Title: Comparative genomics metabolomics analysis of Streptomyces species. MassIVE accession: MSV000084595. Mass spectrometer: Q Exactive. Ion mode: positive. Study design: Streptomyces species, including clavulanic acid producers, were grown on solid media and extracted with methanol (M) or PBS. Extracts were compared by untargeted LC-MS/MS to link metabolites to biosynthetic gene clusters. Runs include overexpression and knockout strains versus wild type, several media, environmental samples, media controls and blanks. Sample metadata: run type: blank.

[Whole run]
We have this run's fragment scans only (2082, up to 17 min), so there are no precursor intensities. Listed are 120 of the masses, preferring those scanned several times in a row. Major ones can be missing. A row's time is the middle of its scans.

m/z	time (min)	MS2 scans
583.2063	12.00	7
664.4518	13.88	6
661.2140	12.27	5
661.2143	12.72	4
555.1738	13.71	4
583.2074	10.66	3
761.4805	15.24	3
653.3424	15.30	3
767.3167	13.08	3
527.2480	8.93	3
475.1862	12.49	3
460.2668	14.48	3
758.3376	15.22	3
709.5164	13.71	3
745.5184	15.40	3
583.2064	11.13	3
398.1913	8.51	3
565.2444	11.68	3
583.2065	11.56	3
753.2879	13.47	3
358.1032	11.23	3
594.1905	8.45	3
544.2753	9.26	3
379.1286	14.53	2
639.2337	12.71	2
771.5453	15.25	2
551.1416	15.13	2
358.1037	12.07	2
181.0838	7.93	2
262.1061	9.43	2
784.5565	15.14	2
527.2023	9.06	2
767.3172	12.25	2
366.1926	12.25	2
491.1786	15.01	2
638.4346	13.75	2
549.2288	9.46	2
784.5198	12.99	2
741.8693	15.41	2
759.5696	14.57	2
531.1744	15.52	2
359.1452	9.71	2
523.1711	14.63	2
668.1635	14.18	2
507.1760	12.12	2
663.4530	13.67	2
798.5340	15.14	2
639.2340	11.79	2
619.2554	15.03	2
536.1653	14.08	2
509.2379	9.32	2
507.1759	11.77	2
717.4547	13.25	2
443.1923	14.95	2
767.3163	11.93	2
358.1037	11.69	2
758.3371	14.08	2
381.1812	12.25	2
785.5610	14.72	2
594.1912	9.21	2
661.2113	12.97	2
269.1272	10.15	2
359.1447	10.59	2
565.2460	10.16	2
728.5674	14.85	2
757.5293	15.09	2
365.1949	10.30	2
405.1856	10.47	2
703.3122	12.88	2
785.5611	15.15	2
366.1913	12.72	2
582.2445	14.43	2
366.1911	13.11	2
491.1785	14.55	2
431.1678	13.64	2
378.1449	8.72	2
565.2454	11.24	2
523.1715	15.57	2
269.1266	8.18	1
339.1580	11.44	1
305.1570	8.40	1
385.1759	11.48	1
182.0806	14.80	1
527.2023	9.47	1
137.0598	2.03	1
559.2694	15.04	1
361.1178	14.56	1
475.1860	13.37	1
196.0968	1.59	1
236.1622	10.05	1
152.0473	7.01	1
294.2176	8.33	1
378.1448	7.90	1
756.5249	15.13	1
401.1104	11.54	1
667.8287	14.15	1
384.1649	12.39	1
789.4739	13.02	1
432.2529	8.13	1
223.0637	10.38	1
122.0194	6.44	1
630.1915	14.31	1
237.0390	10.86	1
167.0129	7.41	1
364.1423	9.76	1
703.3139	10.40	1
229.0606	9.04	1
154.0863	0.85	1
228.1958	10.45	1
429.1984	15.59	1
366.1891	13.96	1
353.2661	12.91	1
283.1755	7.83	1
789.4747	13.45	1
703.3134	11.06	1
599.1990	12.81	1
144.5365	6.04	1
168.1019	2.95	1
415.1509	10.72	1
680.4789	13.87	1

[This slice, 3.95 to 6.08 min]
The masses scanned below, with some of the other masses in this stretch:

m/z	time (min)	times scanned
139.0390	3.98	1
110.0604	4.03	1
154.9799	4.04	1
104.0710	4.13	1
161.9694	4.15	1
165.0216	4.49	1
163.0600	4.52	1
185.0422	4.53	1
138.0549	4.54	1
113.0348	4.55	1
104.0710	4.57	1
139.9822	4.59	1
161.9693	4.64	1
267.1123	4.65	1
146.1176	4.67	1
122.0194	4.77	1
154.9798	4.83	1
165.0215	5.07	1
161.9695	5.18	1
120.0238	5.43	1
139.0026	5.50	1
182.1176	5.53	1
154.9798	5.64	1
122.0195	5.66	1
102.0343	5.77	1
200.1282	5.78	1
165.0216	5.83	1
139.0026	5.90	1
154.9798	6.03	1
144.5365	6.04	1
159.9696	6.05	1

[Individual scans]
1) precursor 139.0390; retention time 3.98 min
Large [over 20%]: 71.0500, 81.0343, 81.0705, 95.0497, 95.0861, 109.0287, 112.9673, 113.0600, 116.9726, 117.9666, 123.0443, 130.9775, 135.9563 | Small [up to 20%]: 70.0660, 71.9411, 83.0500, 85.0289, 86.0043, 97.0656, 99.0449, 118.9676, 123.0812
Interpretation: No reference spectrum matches. No formula scored well. Losses from the precursor: CH2O to 109.0287, CO2 to 95.0497. Fragments with one fitting formula: 123.0443 C7H7O2+, 109.0287 C6H5O2+, 99.0449 C5H7O2+, 95.0497 C6H7O+, 85.0289 C4H5O2+, 83.0500 C5H7O+, 81.0343 C5H5O+, 71.0500 C4H7O+.

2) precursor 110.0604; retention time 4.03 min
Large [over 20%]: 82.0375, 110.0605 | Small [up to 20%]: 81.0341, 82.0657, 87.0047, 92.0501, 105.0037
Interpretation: Likely formula C6H7NO ([M+H]+, ion C6H8NO+).

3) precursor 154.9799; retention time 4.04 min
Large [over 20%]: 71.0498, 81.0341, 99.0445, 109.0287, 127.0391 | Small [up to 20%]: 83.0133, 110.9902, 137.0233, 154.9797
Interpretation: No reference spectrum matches. No formula scored well. Fragments with one fitting formula: 83.0133 C4H3O2+.

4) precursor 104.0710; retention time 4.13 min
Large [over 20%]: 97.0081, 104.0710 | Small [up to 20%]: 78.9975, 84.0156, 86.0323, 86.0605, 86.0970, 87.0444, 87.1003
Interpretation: Likely formula C4H9NO2 ([M+H]+, ion C4H10NO2+).

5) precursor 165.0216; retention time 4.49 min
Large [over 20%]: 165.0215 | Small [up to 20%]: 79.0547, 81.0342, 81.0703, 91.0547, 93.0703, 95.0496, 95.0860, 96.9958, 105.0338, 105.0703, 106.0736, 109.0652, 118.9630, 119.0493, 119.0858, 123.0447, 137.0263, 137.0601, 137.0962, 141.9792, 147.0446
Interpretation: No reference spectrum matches. No formula scored well. Losses from the precursor: CO to 137.0263.

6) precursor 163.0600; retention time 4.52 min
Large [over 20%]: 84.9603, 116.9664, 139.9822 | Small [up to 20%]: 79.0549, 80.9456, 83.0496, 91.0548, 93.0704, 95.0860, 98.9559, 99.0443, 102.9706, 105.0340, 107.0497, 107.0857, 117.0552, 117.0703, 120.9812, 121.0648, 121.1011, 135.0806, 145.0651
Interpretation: Best ion formula, uncertain: C6H11O5+. Much of the strong signal is not assigned to this ion.

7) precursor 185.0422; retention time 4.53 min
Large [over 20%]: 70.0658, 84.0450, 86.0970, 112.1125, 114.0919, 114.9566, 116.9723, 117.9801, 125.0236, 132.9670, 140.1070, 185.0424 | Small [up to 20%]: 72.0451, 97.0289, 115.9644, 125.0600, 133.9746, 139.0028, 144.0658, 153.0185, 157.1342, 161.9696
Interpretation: Reads as inorganic or metal-containing ion. A better scan would help confirm this. (p = 0.78)

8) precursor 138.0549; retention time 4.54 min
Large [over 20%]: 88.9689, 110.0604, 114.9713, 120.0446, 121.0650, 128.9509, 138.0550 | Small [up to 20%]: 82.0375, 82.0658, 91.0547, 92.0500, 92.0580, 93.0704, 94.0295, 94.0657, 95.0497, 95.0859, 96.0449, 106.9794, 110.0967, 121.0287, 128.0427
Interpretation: Ion formula C7H8NO2+; adduct and structure open.

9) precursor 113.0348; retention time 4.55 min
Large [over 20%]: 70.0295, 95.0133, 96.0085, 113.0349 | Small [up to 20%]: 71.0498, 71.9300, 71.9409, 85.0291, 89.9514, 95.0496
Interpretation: Ion formula C4H5N2O2+; adduct and structure open.

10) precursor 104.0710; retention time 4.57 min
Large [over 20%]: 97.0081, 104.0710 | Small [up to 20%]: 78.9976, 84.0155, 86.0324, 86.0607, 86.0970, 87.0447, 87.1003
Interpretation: Likely formula C4H9NO2 ([M+H]+, ion C4H10NO2+).

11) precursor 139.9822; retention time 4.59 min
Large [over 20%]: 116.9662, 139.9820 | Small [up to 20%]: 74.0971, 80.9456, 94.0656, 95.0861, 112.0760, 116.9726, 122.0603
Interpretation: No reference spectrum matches. No formula scored well.

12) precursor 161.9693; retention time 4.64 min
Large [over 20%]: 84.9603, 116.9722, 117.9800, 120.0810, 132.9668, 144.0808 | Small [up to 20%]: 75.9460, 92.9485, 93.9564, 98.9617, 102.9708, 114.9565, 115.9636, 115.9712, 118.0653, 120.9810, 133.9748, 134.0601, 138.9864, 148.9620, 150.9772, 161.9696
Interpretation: Reads as inorganic or metal-containing ion. (p = 0.80)

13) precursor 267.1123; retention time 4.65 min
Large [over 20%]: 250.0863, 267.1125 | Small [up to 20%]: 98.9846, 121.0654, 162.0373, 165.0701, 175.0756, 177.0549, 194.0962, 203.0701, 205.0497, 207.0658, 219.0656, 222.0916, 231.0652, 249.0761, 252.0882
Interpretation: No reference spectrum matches. No formula scored well. Losses from the precursor: NH3 to 250.0863, CH3NO to 222.0916. Fragments with one fitting formula: 121.0654 C8H9O+.

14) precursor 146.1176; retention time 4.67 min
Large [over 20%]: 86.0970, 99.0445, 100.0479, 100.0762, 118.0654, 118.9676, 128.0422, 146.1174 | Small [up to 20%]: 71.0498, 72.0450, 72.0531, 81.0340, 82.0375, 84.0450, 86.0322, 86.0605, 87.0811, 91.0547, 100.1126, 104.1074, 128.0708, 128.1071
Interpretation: Ion formula C7H16NO2+; adduct and structure open.

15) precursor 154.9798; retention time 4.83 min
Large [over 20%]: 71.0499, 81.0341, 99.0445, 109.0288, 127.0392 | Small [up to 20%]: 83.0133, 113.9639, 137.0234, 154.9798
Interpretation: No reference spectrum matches. No formula scored well. Fragments with one fitting formula: 83.0133 C4H3O2+.

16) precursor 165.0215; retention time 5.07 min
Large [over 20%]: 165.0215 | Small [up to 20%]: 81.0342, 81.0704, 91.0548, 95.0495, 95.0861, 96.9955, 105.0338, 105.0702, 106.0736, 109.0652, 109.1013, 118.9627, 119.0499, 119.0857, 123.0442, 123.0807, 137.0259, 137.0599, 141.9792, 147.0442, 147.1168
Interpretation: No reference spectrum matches. No formula scored well. Losses from the precursor: CO to 137.0259.

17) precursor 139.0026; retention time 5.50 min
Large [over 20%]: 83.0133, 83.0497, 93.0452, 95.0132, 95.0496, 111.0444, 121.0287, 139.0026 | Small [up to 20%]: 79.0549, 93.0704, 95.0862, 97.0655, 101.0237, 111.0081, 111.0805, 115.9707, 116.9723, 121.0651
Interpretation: Best ion formula, uncertain: C6H3O4+. Much of the strong signal is not assigned to this ion.

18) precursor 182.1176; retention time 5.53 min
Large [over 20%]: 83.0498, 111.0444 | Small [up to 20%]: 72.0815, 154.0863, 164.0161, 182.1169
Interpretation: Likely formula C10H15NO2 ([M+H]+, ion C10H16NO2+). (p = 0.86).
Peak formulas, by exact mass: m/z 182.1169 C10H16NO2+ precursor | m/z 154.0863 C8H12NO2+ (C2H4 lost) | m/z 111.0444 C6H7O2+ (C4H9N lost) | m/z 83.0498 C5H7O+ (C5H9NO lost) | m/z 72.0815 C4H10N+
Chance of each structure for C10H15NO2 [M+H]+: 5-(1-Pyrrolidinylmethyl)-2-furanmethanol, OCc1ccc(CN2CCCC2)o1, p=0.09 | [5-[(but-3-enylamino)methyl]furan-2-yl]methanol, C=CCCNCc1ccc(CO)o1, p=0.09 | other, p=0.82

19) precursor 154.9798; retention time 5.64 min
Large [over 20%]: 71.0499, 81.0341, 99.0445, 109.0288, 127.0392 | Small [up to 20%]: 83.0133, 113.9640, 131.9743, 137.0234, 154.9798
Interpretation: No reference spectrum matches. No formula scored well. Fragments with one fitting formula: 83.0133 C4H3O2+.

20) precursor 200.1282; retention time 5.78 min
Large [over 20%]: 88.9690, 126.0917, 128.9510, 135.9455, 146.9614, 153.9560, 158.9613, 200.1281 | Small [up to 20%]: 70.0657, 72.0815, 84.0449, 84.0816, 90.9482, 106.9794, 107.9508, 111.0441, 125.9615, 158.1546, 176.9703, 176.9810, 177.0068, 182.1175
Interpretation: Ion formula C10H18NO3+; adduct and structure open. A better scan would help confirm this. Much of the strong signal is not assigned to this ion.

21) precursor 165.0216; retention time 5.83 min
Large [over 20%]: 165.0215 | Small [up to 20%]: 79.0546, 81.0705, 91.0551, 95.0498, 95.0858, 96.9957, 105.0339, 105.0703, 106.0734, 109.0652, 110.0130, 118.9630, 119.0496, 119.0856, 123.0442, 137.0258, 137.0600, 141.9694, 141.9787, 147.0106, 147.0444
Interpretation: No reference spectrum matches. No formula scored well. Losses from the precursor: H2O to 147.0106.

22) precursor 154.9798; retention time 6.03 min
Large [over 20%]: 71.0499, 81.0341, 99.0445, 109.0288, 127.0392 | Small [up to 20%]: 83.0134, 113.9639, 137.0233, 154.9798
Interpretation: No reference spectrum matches. No formula scored well. Fragments with one fitting formula: 83.0134 C4H3O2+.

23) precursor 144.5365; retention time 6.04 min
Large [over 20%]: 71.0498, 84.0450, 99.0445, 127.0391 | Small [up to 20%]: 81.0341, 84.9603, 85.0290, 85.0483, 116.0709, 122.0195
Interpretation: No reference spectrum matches. No formula scored well.

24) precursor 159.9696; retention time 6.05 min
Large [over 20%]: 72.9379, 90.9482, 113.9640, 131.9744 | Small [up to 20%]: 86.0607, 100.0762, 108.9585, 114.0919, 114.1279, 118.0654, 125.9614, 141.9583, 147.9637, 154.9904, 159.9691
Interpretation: Reads as inorganic or metal-containing ion. (p = 0.80)

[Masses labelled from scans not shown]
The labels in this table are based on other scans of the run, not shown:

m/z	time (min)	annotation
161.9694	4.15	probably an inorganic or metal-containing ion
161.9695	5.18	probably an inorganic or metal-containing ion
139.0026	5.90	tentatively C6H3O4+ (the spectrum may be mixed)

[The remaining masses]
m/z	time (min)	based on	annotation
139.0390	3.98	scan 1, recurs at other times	unknown (perhaps background, or a peak's tail)
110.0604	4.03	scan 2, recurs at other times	probably C6H7NO [M+H]+ (perhaps background, or a peak's tail)
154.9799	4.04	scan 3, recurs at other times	unknown (perhaps background, or a peak's tail)
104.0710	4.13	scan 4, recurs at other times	probably C4H9NO2 [M+H]+ (perhaps background, or a peak's tail)
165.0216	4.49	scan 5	unknown
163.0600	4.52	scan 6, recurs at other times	tentatively C6H11O5+ (the spectrum may be mixed) (perhaps background, or a peak's tail)
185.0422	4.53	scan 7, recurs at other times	probably an inorganic or metal-containing ion (perhaps background, or a peak's tail)
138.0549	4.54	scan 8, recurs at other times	probably C7H8NO2+ (perhaps background, or a peak's tail)
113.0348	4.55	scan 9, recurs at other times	probably C4H5N2O2+ (perhaps background, or a peak's tail)
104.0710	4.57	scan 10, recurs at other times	probably C4H9NO2 [M+H]+ (perhaps background, or a peak's tail)
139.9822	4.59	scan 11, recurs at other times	unknown (perhaps background, or a peak's tail)
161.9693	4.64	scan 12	probably an inorganic or metal-containing ion
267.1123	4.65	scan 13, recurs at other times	unknown (perhaps background, or a peak's tail)
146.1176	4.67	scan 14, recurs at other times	probably C7H16NO2+ (perhaps background, or a peak's tail)
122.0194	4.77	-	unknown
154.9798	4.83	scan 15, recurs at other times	unknown (perhaps background, or a peak's tail)
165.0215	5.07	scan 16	unknown
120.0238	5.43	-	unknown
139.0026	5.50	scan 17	tentatively C6H3O4+ (the spectrum may be mixed)
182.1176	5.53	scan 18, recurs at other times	probably C10H15NO2 [M+H]+ (perhaps background, or a peak's tail)
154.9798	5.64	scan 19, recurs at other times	unknown (perhaps background, or a peak's tail)
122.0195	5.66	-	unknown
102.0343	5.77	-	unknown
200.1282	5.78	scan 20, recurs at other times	probably C10H18NO3+ (the spectrum may be mixed) (perhaps background, or a peak's tail)
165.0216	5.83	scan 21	unknown
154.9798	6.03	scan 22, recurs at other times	unknown (perhaps background, or a peak's tail)
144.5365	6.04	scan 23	unknown
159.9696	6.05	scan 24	probably an inorganic or metal-containing ion